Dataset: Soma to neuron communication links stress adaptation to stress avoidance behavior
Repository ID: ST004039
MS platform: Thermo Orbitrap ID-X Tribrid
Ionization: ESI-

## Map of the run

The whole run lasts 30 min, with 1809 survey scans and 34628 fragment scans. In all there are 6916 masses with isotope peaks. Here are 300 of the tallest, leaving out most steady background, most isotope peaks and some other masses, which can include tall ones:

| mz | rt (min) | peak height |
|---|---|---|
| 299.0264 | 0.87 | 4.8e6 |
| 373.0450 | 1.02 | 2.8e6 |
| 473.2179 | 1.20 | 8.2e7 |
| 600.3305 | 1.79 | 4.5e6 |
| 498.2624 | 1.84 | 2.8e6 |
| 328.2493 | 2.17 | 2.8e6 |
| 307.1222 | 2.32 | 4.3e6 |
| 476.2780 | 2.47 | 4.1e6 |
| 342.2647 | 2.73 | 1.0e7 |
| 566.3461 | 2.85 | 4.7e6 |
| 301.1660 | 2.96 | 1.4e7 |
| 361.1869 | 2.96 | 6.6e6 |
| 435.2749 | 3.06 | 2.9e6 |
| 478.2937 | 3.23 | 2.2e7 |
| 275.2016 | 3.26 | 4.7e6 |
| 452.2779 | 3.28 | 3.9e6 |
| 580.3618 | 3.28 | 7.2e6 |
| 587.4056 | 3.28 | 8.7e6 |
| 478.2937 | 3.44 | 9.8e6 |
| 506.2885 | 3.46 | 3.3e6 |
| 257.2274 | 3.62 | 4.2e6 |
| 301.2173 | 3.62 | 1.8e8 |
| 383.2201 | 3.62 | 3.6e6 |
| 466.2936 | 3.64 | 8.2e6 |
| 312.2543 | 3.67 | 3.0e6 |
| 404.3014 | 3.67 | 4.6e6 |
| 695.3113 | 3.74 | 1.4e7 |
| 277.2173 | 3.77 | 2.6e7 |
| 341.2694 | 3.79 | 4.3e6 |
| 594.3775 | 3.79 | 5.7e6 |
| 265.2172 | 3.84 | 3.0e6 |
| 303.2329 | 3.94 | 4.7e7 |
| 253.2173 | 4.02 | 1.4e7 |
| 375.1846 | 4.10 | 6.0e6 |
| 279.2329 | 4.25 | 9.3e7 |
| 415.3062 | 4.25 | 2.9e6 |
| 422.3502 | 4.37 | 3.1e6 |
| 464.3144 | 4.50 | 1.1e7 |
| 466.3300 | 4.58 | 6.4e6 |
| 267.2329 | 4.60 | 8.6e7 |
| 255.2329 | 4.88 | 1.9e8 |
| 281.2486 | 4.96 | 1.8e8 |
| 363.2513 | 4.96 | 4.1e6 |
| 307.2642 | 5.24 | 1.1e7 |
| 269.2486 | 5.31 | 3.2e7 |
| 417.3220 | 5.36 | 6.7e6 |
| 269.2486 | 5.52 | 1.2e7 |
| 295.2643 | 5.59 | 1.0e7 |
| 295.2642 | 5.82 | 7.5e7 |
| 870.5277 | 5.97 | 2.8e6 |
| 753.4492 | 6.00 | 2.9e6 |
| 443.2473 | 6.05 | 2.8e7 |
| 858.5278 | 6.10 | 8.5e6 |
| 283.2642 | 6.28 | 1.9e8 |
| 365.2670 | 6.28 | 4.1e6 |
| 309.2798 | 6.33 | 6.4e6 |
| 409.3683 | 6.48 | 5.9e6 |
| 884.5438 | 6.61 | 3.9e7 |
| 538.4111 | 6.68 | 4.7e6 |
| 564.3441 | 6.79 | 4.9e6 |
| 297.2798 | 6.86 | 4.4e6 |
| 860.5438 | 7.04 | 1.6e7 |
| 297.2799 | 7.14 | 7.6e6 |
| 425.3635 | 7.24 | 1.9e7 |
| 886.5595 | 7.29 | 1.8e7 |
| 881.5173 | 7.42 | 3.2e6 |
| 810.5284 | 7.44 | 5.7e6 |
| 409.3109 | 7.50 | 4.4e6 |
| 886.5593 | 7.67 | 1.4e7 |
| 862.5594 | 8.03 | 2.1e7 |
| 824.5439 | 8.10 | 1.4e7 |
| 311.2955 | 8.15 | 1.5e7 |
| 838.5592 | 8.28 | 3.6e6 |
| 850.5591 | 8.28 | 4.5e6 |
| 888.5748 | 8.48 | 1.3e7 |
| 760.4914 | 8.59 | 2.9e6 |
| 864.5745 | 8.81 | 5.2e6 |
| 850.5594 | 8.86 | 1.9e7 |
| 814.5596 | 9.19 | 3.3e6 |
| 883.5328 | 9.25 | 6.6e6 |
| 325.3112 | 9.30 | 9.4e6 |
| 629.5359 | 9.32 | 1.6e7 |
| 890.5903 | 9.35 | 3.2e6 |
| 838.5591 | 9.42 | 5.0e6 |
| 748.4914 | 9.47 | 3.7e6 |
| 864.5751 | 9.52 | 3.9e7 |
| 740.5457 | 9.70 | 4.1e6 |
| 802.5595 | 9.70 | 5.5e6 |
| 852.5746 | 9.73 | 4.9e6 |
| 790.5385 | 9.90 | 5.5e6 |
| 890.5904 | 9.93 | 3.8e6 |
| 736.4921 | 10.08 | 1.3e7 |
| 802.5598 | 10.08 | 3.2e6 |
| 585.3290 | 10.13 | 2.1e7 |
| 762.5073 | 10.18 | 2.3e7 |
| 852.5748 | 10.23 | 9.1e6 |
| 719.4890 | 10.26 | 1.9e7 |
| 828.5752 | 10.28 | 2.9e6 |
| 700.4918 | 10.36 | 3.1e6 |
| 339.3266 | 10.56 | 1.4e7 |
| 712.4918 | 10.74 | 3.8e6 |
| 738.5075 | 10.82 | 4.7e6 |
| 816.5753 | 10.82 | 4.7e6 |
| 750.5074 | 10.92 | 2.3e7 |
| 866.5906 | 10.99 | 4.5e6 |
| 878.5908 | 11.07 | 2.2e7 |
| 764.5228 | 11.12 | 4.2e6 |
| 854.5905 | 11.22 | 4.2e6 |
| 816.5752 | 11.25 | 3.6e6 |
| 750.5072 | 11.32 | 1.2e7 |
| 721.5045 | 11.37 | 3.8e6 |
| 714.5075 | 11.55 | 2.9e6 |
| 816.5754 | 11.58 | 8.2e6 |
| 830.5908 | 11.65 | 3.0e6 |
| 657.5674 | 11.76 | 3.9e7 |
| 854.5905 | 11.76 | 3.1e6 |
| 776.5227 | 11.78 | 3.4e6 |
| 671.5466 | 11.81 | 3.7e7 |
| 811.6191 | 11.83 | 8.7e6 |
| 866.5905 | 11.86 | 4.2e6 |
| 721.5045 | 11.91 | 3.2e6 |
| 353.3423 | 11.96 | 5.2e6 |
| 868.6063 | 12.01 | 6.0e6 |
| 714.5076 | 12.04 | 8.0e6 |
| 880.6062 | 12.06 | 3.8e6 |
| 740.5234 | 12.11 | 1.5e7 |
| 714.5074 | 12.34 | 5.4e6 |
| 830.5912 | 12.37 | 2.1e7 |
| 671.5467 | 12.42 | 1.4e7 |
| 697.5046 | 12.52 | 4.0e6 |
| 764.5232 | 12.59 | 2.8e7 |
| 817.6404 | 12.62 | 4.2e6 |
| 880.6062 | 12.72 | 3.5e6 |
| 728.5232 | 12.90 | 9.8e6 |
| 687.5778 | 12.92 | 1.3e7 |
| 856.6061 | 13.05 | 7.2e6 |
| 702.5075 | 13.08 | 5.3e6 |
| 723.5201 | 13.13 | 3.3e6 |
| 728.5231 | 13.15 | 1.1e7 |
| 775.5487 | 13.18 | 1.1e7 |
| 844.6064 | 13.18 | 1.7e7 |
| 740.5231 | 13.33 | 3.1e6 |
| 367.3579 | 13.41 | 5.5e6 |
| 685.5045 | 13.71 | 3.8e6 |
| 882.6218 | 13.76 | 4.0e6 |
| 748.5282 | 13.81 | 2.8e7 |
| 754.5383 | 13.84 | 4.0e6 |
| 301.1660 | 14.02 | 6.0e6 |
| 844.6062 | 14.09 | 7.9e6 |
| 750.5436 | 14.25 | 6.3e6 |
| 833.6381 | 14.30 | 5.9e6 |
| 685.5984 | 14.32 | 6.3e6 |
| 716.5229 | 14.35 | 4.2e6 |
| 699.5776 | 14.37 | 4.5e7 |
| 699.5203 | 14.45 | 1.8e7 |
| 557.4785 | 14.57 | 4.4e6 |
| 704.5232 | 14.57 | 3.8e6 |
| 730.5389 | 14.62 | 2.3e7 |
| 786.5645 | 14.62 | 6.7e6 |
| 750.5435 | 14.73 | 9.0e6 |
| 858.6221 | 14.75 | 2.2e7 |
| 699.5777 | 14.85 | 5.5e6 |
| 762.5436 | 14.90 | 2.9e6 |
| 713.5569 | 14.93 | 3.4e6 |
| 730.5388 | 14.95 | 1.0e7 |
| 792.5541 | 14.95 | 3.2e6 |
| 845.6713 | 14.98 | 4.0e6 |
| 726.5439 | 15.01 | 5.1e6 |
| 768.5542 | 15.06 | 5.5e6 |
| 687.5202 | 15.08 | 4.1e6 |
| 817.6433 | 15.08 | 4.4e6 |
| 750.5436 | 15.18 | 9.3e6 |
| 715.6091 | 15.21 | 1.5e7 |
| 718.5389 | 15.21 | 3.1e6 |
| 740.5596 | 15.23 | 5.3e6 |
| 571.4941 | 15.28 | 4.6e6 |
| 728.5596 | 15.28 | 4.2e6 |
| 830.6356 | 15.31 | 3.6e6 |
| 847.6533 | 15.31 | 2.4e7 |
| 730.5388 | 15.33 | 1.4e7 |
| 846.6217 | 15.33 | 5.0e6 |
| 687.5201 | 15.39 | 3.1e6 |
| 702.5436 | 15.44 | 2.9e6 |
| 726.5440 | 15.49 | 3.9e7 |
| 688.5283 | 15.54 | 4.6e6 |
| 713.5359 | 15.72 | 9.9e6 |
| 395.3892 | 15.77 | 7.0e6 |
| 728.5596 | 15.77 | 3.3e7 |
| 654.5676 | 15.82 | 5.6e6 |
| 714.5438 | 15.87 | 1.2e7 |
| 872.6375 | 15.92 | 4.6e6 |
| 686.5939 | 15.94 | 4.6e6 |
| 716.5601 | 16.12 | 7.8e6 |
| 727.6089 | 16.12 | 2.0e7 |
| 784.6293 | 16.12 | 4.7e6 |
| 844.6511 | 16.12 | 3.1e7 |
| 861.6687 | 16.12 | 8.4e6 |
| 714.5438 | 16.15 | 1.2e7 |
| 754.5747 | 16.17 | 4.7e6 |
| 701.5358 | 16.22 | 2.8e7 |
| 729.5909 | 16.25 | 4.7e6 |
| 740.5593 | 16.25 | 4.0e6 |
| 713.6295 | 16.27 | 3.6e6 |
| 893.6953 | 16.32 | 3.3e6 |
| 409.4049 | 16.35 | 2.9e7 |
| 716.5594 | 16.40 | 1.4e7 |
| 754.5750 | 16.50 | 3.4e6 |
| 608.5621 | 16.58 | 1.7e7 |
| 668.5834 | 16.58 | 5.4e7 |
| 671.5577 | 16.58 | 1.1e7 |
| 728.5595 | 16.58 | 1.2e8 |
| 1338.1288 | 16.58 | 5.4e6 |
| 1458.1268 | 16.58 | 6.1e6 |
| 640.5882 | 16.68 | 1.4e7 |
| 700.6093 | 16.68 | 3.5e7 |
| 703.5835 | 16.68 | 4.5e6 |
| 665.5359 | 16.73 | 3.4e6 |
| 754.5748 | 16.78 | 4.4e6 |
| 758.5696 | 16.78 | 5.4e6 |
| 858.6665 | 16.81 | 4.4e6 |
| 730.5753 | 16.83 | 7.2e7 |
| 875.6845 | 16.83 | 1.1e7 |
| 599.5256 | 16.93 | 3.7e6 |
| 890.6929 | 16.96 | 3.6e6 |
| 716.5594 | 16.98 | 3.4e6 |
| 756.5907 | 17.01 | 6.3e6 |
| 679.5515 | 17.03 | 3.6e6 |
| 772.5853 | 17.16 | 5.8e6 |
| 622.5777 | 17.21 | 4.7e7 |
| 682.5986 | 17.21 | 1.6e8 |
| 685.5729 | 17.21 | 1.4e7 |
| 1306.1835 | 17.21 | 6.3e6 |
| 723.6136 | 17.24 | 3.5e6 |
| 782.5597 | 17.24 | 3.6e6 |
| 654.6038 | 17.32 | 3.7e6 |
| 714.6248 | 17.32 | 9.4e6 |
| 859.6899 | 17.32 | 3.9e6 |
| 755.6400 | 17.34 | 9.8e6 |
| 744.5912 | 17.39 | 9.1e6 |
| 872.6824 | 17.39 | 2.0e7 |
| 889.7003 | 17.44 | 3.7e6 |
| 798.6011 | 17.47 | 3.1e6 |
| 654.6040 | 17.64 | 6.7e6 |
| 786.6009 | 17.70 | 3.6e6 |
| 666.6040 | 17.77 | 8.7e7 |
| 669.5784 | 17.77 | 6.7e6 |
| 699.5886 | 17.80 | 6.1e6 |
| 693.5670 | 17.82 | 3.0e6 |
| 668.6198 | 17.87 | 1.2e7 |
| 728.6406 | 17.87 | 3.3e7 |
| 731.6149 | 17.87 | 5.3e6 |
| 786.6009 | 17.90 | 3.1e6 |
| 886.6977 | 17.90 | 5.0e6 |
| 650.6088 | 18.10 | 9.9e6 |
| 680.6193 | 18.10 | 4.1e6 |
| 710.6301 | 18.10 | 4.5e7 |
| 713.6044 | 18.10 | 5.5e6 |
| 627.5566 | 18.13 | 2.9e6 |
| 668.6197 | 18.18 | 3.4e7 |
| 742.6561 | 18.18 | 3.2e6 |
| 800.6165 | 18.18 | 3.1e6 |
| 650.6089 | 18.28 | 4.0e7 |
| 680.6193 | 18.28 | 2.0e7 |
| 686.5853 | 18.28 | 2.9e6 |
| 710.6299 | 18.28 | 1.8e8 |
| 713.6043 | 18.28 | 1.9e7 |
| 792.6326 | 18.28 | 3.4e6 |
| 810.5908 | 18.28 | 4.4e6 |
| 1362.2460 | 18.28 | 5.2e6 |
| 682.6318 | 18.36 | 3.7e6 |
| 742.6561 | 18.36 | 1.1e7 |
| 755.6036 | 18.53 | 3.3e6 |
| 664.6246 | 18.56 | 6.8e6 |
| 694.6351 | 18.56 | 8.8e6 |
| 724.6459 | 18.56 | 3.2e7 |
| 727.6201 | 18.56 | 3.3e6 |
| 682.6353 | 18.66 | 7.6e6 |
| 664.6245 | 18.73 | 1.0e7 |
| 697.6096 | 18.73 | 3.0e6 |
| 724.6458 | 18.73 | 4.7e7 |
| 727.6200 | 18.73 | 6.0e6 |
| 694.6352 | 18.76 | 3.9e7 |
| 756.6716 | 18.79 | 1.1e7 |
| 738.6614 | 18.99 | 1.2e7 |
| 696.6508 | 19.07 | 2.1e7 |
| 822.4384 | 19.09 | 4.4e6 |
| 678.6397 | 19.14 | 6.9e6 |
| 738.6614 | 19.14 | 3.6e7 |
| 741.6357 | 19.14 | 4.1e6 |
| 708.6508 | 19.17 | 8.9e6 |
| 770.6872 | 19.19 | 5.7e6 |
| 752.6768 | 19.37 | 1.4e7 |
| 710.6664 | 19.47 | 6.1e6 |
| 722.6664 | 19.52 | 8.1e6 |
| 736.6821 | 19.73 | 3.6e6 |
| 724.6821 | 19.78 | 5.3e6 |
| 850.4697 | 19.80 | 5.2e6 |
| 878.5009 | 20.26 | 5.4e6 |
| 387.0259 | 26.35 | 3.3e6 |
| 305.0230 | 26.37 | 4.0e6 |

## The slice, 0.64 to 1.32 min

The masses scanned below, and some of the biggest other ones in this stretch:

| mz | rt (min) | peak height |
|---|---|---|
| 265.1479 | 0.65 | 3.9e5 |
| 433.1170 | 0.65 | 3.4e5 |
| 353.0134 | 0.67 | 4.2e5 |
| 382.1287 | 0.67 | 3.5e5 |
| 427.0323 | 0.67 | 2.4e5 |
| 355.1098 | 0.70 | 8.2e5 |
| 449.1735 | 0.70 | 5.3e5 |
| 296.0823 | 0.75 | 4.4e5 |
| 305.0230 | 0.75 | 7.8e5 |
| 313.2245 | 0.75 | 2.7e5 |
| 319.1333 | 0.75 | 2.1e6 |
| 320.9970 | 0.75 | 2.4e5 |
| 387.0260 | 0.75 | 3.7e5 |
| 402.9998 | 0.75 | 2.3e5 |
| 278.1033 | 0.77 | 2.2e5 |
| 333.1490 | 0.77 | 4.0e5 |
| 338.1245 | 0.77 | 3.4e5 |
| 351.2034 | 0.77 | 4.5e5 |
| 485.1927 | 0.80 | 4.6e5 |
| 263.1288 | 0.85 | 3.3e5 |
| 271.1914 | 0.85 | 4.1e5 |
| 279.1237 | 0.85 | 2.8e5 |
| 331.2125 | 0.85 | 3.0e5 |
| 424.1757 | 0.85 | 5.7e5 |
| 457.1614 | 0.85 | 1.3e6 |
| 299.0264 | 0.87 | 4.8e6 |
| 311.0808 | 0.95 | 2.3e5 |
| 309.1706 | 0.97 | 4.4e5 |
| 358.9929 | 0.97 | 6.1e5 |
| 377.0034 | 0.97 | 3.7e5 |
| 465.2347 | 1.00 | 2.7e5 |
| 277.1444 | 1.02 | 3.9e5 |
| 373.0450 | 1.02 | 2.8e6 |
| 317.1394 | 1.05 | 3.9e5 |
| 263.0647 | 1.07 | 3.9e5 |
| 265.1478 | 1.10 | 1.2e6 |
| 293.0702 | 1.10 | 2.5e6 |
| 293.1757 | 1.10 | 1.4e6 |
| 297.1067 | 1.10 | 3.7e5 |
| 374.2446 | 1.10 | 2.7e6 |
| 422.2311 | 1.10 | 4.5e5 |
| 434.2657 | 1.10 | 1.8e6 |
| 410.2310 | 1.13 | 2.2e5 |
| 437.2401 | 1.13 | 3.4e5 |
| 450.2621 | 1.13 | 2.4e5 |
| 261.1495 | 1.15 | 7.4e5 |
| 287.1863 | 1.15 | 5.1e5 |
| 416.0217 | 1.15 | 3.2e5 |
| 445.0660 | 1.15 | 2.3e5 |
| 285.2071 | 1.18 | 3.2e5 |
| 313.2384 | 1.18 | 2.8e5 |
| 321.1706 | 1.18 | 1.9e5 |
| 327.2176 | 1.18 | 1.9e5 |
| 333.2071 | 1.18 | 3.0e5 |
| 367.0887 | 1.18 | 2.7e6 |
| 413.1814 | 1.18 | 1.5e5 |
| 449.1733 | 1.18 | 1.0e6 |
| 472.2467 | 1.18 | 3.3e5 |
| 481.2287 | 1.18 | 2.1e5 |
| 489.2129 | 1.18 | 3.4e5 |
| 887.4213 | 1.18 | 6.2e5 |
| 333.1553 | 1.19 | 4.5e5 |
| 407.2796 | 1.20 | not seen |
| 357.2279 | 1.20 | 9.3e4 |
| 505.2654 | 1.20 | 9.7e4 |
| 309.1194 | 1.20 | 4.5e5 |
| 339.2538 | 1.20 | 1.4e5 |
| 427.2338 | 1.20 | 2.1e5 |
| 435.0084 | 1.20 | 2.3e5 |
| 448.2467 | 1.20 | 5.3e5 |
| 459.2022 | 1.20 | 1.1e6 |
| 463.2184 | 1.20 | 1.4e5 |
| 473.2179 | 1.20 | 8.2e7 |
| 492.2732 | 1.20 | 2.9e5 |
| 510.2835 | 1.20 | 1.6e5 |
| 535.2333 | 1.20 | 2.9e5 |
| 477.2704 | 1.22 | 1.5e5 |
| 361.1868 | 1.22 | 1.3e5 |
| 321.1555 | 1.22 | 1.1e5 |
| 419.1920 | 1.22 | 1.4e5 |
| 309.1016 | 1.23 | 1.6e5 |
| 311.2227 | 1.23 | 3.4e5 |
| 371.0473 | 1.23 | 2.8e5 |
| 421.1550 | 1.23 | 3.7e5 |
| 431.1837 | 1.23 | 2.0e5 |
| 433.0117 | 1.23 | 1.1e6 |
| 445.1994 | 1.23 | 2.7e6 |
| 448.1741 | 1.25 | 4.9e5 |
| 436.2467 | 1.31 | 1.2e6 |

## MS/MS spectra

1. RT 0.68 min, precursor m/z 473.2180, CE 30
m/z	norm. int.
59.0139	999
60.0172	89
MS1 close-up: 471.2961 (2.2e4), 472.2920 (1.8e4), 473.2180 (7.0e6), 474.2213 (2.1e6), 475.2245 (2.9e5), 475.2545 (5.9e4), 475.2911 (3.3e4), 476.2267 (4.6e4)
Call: Tentative composition C26H33O8-. A better scan would help confirm this.
Fragment ions:
- m/z 59.0139 C2H3O2-

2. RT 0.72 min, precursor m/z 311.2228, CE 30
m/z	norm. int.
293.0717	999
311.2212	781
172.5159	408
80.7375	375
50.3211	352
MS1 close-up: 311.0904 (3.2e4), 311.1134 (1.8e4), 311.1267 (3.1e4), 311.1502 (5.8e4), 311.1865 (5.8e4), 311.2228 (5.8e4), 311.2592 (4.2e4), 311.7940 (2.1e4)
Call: Tentative composition C18H31O4-. A better scan would help confirm this. Some main peaks are unassigned, so the spectrum may be mixed. The spectrum may be mixed.

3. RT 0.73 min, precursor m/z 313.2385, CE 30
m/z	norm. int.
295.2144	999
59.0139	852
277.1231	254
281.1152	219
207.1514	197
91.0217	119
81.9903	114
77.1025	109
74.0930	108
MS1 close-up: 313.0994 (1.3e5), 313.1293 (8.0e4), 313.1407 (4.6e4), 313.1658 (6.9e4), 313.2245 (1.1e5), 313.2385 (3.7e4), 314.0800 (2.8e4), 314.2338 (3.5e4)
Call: The ion is C18H33O4-. A better scan would help confirm this. Some main peaks are unassigned, so the spectrum may be mixed. The spectrum may be mixed.

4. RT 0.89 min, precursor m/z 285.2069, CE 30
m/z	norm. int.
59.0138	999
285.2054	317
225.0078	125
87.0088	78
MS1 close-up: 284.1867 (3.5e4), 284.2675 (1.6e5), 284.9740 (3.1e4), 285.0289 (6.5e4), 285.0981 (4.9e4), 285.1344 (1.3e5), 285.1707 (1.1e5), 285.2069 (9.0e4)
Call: Ion C16H29O4-, likely [M-H]- of C16H30O4; structure open. The spectrum may be mixed.
Fragment ions:
- m/z 285.2054 C16H29O4- (precursor)
- m/z 87.0088 C3H3O3- (C13H26O lost)
- m/z 59.0138 C2H3O2-

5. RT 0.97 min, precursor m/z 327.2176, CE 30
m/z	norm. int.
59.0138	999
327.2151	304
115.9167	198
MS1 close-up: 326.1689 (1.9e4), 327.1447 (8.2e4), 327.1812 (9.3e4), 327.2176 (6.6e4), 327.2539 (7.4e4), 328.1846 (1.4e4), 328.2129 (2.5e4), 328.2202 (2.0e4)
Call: The ion is C18H31O5-. A better scan would help confirm this. The spectrum may be mixed.
Fragment ions:
- m/z 327.2151 C18H31O5- (precursor)
- m/z 59.0138 C2H3O2-

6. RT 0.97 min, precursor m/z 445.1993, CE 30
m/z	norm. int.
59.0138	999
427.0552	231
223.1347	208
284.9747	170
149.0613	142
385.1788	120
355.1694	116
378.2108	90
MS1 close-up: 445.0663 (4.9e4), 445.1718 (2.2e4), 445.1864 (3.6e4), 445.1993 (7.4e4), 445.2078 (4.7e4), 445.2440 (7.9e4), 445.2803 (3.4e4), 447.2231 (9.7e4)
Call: Not annotated. The spectrum may be mixed.

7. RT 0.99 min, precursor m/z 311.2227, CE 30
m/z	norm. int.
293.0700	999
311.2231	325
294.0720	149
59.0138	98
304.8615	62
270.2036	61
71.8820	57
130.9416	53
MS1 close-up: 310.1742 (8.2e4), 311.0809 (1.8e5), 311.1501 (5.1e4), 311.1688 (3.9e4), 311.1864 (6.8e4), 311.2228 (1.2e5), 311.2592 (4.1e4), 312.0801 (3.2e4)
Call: Tentative composition C18H31O4-. This ion alone may not settle the call. Some main peaks are unassigned, so the spectrum may be mixed. The spectrum may be mixed.

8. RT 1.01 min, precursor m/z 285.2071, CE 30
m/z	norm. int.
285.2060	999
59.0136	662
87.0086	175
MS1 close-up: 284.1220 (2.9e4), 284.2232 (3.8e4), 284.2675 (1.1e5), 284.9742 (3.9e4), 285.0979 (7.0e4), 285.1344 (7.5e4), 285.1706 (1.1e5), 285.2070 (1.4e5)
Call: The ion is C16H29O4-.
Fragment ions:
- m/z 285.2060 C16H29O4- (precursor)
- m/z 87.0086 C3H3O3- (C13H26O lost)
- m/z 59.0136 C2H3O2-

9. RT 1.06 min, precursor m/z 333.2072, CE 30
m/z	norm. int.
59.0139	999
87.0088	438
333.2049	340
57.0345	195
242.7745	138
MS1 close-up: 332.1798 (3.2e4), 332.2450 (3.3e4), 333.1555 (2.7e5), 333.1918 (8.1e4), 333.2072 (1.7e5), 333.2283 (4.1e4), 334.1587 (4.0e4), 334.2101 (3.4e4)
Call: The ion is C20H29O4-.
Fragment ions:
- m/z 333.2049 C20H29O4- (precursor)
- m/z 87.0088 C3H3O3-
- m/z 59.0139 C2H3O2-
- m/z 57.0345 C3H5O-

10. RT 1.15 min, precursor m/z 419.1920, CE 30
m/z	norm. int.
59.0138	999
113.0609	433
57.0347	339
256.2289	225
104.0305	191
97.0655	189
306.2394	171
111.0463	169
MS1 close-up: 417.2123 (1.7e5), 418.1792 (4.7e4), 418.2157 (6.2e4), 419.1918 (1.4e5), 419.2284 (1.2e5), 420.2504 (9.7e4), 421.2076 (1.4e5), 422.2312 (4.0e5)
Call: The ion is C19H31O10-. A better scan would help confirm this.
Fragment ions:
- m/z 113.0609 C6H9O2-
- m/z 97.0655 C6H9O-
- m/z 59.0138 C2H3O2-
- m/z 57.0347 C3H5O-

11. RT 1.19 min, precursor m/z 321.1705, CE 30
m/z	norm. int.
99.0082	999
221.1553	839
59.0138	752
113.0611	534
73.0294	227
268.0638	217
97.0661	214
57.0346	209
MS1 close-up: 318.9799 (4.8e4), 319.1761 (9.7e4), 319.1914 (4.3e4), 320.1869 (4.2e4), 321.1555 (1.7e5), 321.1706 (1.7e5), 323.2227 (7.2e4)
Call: The ion is C18H25O5-.
Fragment ions:
- m/z 221.1553 C14H21O2- (C4H4O3 lost)
- m/z 113.0611 C6H9O2-
- m/z 99.0082 C4H3O3-
- m/z 97.0661 C6H9O-
- m/z 73.0294 C3H5O2-
- m/z 59.0138 C2H3O2-
- m/z 57.0346 C3H5O-

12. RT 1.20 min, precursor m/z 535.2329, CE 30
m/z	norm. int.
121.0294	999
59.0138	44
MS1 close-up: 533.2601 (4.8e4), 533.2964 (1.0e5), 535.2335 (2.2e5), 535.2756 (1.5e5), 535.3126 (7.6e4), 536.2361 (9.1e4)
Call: Tentative formulas, best first: C31H35O8-, score 0.84. If right, neutral C31H36O8, [M-H]-. Assuming C31H35O8-: peaks explained: 121.0294 C7H5O2-, 59.0138 C2H3O2-. The spectrum may be mixed.

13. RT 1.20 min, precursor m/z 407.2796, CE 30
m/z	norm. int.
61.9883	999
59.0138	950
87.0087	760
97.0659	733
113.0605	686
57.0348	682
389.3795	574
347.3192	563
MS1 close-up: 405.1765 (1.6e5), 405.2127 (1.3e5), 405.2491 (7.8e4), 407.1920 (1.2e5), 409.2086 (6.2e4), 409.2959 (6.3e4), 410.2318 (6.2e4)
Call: Tentative composition C24H39O5-.
Fragment ions:
- m/z 113.0605 C6H9O2-
- m/z 97.0659 C6H9O-
- m/z 87.0087 C3H3O3-
- m/z 59.0138 C2H3O2-
- m/z 57.0348 C3H5O-

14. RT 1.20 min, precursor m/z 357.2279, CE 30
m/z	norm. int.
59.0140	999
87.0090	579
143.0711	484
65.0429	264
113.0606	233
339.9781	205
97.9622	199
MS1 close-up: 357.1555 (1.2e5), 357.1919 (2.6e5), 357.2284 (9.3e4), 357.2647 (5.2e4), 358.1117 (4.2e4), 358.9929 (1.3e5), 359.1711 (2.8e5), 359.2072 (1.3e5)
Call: Tentative composition C19H33O6-. The spectrum may be mixed.
Fragment ions:
- m/z 143.0711 C7H11O3-
- m/z 113.0606 C6H9O2-
- m/z 87.0090 C3H3O3-
- m/z 59.0140 C2H3O2-

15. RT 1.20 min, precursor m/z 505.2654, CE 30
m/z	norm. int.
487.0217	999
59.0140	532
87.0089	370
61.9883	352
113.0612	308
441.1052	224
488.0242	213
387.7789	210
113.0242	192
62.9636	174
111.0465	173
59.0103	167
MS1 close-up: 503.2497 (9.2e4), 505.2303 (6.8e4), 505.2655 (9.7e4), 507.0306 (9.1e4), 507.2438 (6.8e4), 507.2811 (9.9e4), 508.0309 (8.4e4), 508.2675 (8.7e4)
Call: No annotation.

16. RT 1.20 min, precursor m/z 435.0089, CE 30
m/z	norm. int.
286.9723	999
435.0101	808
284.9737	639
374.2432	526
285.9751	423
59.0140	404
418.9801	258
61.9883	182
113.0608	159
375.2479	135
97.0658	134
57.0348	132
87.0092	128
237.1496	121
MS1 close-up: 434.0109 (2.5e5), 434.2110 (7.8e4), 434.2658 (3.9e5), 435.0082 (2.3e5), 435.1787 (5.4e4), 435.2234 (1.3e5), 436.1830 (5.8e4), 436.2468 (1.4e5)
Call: Not annotated. The spectrum may be mixed.

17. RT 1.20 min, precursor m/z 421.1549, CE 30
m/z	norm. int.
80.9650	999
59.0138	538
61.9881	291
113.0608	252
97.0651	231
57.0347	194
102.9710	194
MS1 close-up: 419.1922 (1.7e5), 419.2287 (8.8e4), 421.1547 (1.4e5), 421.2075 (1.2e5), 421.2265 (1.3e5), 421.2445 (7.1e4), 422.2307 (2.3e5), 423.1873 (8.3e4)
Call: Tentative formulas, best first: C19H25N4O5S-, score 0.67. Assuming C19H25N4O5S-: peaks explained: 113.0608 C6H9O2-, 97.0651 C6H9O-, 80.9650 HO3S-, 59.0138 C2H3O2-, 57.0347 C3H5O-. The spectrum may be mixed.

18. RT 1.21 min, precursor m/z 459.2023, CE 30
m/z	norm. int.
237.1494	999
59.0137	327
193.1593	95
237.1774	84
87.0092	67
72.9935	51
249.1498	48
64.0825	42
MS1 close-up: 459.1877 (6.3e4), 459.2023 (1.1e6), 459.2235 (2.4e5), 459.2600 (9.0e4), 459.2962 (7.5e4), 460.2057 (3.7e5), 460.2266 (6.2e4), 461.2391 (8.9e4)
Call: This mass peaks at the same time as that of scan 1, and the two masses fit one molecule, C24H30O6, as [M+CH3COO]- there and [M+HCOO]- here. That would make the ion C25H31O8-.
Fragment ions:
- m/z 249.1498 C15H21O3-
- m/z 237.1494 C14H21O3-
- m/z 193.1593 C13H21O-
- m/z 87.0092 C3H3O3-
- m/z 72.9935 C2HO3-
- m/z 59.0137 C2H3O2-

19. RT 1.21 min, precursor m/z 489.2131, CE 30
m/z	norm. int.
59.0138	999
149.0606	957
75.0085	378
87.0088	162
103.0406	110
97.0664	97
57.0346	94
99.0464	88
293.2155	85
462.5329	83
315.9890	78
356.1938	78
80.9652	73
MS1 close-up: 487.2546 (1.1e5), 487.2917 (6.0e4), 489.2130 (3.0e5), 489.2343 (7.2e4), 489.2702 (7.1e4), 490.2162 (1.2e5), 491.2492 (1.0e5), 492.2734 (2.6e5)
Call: Tentative composition C26H33O9-. A better scan would help confirm this.
Fragment ions:
- m/z 149.0606 C9H9O2-
- m/z 103.0406 C4H7O3-
- m/z 97.0664 C6H9O-
- m/z 87.0088 C3H3O3-
- m/z 75.0085 C2H3O3-
- m/z 59.0138 C2H3O2-
- m/z 57.0346 C3H5O-

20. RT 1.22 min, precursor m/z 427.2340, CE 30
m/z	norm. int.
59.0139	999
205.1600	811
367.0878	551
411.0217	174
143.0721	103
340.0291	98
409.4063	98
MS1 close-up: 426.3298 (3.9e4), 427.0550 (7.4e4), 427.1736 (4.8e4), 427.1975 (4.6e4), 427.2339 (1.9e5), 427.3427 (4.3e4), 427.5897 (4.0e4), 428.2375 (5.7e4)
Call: The ion is C22H35O8-. A better scan would help confirm this. The spectrum may be mixed.
Fragment ions:
- m/z 205.1600 C14H21O-
- m/z 143.0721 C7H11O3-
- m/z 59.0139 C2H3O2-

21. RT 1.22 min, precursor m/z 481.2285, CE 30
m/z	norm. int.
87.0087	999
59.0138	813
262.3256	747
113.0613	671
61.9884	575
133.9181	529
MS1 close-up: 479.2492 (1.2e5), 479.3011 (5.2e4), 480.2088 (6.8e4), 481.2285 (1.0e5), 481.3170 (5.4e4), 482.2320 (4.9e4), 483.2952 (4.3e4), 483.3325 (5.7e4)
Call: Tentative composition C21H37O12-. This ion alone may not settle the call.
Fragment ions:
- m/z 113.0613 C6H9O2-
- m/z 87.0087 C3H3O3-
- m/z 59.0138 C2H3O2-

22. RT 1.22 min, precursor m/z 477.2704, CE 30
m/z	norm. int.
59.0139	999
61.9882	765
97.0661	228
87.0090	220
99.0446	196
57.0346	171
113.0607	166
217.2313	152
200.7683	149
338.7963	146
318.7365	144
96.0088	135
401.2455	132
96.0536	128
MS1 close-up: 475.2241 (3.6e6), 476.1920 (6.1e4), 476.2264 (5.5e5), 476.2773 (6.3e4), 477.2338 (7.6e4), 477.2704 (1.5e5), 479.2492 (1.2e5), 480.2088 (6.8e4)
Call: Tentative composition C23H41O10-. This ion alone may not settle the call.
Fragment ions:
- m/z 113.0607 C6H9O2-
- m/z 99.0446 C5H7O2-
- m/z 97.0661 C6H9O-
- m/z 87.0090 C3H3O3-
- m/z 59.0139 C2H3O2-
- m/z 57.0346 C3H5O-

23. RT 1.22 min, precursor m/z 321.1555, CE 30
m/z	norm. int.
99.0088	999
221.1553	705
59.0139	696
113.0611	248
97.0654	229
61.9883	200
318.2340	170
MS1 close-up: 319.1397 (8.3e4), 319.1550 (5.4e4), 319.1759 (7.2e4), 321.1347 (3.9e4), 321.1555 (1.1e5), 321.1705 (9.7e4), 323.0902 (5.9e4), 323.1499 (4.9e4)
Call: Tentative composition C14H25O8-. A better scan would help confirm this. The spectrum may be mixed.
Fragment ions:
- m/z 113.0611 C6H9O2-
- m/z 99.0088 C4H3O3-
- m/z 97.0654 C6H9O-
- m/z 59.0139 C2H3O2-

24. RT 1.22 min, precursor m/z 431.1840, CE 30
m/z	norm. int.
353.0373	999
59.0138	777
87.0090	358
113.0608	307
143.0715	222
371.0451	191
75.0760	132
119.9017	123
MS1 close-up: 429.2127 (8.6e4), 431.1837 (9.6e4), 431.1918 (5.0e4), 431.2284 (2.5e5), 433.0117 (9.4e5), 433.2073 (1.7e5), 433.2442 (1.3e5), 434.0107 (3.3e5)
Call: Not annotated. The spectrum may be mixed.

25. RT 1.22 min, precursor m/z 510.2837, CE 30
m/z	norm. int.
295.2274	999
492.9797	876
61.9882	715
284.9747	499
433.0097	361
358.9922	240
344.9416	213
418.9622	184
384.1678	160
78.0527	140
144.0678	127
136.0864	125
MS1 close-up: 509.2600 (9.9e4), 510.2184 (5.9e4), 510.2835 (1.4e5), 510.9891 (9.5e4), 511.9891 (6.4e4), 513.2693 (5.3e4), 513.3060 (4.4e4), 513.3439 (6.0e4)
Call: Tentative composition C23H45NO9P-. This ion alone may not settle the call. Some main peaks are unassigned, so the spectrum may be mixed. The spectrum may be mixed.

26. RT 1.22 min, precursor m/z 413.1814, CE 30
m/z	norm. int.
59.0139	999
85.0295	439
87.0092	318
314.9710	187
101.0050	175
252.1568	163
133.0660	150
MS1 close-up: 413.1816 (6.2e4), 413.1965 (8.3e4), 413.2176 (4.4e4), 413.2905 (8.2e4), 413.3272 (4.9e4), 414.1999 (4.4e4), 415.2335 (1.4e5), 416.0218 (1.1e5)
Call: Tentative composition C20H29O9-. The spectrum may be mixed.
Fragment ions:
- m/z 133.0660 C9H9O-
- m/z 87.0092 C3H3O3-
- m/z 85.0295 C4H5O2-
- m/z 59.0139 C2H3O2-

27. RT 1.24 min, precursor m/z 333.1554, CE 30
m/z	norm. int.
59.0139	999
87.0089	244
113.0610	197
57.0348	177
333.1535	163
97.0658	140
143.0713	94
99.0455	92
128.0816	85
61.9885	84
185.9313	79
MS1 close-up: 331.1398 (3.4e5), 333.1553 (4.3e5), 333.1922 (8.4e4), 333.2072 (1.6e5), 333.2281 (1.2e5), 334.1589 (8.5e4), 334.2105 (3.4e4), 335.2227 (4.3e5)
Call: The ion is C15H25O8-.
Fragment ions:
- m/z 333.1535 C15H25O8- (precursor)
- m/z 143.0713 C7H11O3- (C8H14O5 lost)
- m/z 113.0610 C6H9O2-
- m/z 99.0455 C5H7O2-
- m/z 97.0658 C6H9O-
- m/z 87.0089 C3H3O3-
- m/z 59.0139 C2H3O2-
- m/z 57.0348 C3H5O-

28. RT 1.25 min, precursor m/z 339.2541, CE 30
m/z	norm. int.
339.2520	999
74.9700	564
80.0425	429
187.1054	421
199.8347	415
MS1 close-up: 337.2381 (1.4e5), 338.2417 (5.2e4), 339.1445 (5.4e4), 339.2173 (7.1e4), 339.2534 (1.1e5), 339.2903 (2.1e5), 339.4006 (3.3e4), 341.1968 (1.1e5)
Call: Tentative composition C20H35O4-. A better scan would help confirm this. The spectrum may be mixed.

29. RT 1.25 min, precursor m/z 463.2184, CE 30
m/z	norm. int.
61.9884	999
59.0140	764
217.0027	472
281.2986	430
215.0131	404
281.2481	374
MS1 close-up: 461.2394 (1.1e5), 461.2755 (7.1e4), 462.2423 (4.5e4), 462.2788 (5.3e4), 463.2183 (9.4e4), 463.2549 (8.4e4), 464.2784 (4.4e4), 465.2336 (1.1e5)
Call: The ion is C21H35O11-. This ion alone may not settle the call. Some main peaks are unassigned, so the spectrum may be mixed.

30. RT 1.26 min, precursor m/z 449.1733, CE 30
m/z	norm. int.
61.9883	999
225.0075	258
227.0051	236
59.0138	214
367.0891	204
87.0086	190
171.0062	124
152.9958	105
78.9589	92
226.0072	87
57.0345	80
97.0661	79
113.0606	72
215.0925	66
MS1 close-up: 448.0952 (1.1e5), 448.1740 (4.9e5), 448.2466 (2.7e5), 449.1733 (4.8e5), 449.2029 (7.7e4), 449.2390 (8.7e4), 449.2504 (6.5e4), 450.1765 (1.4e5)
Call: This mass peaks at the same time as that of scan 1, and the two masses fit one molecule, C24H30O6, as [M+CH3COO]- there and [M+Cl]- here. So this ion is probably C24H30ClO6-.

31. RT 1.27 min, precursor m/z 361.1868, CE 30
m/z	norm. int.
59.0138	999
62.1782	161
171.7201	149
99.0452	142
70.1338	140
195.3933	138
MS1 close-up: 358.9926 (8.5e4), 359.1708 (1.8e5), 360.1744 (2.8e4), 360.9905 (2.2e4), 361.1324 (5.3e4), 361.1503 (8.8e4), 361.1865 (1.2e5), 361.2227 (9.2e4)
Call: The ion is C17H29O8-. The spectrum may be mixed.
Fragment ions:
- m/z 99.0452 C5H7O2-
- m/z 59.0138 C2H3O2-

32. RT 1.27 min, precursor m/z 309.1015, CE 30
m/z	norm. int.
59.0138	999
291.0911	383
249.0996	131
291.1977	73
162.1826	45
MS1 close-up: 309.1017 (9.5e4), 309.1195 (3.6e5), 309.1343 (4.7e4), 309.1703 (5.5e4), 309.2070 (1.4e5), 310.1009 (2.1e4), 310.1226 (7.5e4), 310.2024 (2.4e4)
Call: Precursor loses H2O to 291.0911. The spectrum may be mixed.

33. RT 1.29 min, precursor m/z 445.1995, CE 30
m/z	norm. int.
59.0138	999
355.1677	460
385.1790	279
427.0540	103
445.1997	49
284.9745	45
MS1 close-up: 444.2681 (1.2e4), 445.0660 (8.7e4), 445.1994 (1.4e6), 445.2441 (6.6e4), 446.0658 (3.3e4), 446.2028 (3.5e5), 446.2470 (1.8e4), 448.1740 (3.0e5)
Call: Tentative formulas, best first: C21H34O8P-, score 0.86. If right, neutral C21H35O8P, [M-H]-. Assuming C21H34O8P-: fragment formulas: 385.1790 C19H30O6P-, 355.1677 C18H28O5P-, 59.0138 C2H3O2-. Precursor loses C2H4O2 to 385.1790.

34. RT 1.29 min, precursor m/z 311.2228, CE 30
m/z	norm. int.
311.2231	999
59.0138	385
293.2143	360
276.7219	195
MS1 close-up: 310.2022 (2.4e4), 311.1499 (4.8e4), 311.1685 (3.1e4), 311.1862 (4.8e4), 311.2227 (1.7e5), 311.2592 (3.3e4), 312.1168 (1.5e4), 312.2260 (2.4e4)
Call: Ion C18H31O4-, likely [M-H]- of C18H32O4; structure open.

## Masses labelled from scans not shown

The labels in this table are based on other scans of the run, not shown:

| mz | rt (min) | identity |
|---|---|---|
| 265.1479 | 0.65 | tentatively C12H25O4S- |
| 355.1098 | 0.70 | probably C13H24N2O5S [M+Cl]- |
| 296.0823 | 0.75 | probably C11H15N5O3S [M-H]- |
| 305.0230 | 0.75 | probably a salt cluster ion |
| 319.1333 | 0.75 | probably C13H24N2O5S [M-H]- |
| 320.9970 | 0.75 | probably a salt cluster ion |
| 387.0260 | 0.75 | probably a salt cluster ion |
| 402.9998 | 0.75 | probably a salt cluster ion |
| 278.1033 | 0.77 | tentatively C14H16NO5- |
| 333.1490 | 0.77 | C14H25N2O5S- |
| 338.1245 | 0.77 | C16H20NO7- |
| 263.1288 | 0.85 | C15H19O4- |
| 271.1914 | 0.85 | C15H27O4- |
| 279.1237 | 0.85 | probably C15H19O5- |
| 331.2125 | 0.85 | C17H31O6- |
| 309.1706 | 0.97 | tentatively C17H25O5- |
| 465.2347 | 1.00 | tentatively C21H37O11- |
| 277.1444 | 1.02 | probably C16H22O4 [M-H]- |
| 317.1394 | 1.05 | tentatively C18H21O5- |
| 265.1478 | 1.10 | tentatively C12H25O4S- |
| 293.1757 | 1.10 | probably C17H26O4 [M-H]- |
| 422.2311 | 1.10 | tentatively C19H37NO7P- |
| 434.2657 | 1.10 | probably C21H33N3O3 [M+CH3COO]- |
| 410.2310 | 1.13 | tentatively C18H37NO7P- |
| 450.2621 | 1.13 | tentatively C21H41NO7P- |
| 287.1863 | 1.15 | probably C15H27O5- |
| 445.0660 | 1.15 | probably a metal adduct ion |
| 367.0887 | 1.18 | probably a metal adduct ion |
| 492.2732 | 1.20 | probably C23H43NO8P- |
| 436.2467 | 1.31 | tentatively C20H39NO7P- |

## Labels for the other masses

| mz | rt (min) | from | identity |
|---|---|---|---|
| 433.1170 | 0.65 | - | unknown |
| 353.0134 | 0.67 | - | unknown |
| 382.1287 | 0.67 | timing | probably [M+NO3]- of the molecule that gives 355.1098 (C13H24N2O5S) |
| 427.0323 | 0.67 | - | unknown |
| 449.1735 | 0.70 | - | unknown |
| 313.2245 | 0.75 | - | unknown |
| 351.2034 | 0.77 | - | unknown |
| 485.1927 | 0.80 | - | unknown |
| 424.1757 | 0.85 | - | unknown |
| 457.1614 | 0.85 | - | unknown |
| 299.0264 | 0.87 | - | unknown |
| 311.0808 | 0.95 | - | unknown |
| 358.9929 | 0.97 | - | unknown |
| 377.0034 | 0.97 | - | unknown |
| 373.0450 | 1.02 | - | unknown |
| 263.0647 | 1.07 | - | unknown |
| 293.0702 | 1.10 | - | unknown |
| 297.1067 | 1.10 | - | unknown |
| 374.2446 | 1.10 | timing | probably [M-H]- of the molecule that gives 434.2657 (C21H33N3O3) |
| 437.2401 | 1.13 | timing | probably [M+NO3]- of the molecule that gives 434.2657 (C21H33N3O3) |
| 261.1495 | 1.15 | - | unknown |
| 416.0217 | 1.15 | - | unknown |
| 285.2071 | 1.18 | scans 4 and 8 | probably C16H30O4 [M-H]- (the spectrum may be mixed) |
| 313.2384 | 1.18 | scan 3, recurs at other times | probably C18H33O4- (the spectrum may be mixed) (perhaps background, or a peak's tail) |
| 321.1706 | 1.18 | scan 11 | C18H25O5- |
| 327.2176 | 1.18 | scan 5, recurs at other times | probably C18H31O5- (the spectrum may be mixed) (perhaps background, or a peak's tail) |
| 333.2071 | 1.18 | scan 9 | C20H29O4- |
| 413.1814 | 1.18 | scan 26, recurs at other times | tentatively C20H29O9- (the spectrum may be mixed) (perhaps background, or a peak's tail) |
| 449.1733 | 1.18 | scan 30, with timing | probably [M+Cl]- of the molecule that gives 473.2179 (tentatively C24H30O6) |
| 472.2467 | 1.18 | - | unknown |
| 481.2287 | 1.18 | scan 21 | tentatively C21H37O12- |
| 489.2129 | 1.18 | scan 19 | tentatively C26H33O9- |
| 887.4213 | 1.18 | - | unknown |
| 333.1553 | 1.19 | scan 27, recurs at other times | C15H25O8- (perhaps background, or a peak's tail) |
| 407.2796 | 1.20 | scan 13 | tentatively C24H39O5- (not in the survey scan, so doubtful) |
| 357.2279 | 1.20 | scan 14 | tentatively C19H33O6- (the spectrum may be mixed) |
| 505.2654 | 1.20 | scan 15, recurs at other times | unknown (perhaps background, or a peak's tail) |
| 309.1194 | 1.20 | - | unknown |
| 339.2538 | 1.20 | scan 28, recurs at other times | tentatively C20H35O4- (the spectrum may be mixed) (perhaps background, or a peak's tail) |
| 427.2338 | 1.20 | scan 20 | probably C22H35O8- (the spectrum may be mixed) |
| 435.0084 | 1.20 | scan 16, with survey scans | probably an isotope peak of 433.0117 |
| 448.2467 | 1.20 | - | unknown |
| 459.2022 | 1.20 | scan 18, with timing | probably [M+HCOO]- of the molecule that gives 473.2179 (tentatively C24H30O6) |
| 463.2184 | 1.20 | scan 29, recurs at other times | probably C21H35O11- (the spectrum may be mixed) (perhaps background, or a peak's tail) |
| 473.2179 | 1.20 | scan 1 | tentatively C26H33O8-, which with 459.2022 and 449.1733 fits [M+CH3COO]- of C24H30O6 |
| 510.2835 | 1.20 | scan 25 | tentatively C23H45NO9P- (the spectrum may be mixed) |
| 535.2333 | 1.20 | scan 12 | unknown |
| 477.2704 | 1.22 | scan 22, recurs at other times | tentatively C23H41O10- (perhaps background, or a peak's tail) |
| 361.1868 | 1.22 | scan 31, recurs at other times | C17H29O8- (the spectrum may be mixed) (perhaps background, or a peak's tail) |
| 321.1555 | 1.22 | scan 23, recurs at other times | tentatively C14H25O8- (the spectrum may be mixed) (perhaps background, or a peak's tail) |
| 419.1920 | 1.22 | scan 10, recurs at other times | probably C19H31O10- (perhaps background, or a peak's tail) |
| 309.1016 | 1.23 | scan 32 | unknown |
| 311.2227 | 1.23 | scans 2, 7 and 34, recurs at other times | probably C18H32O4 [M-H]- (perhaps background, or a peak's tail) |
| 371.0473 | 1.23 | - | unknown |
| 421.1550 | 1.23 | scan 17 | unknown |
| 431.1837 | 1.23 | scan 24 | unknown |
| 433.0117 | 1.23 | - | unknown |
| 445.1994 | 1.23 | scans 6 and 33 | unknown |
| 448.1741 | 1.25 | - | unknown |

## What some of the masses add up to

- At 0.70 min, 2 masses probably come from one molecule, C13H24N2O5S: 355.1098 [M+Cl]- and 382.1287 [M+NO3]-.
- At 1.10 min, 3 masses probably come from one molecule, C21H33N3O3: 434.2657 [M+CH3COO]-, 374.2446 [M-H]- and 437.2401 [M+NO3]-.
- At 1.20 min, 3 masses probably come from one molecule, C24H30O6: 473.2179 [M+CH3COO]-, 459.2022 [M+HCOO]- and 449.1733 [M+Cl]-.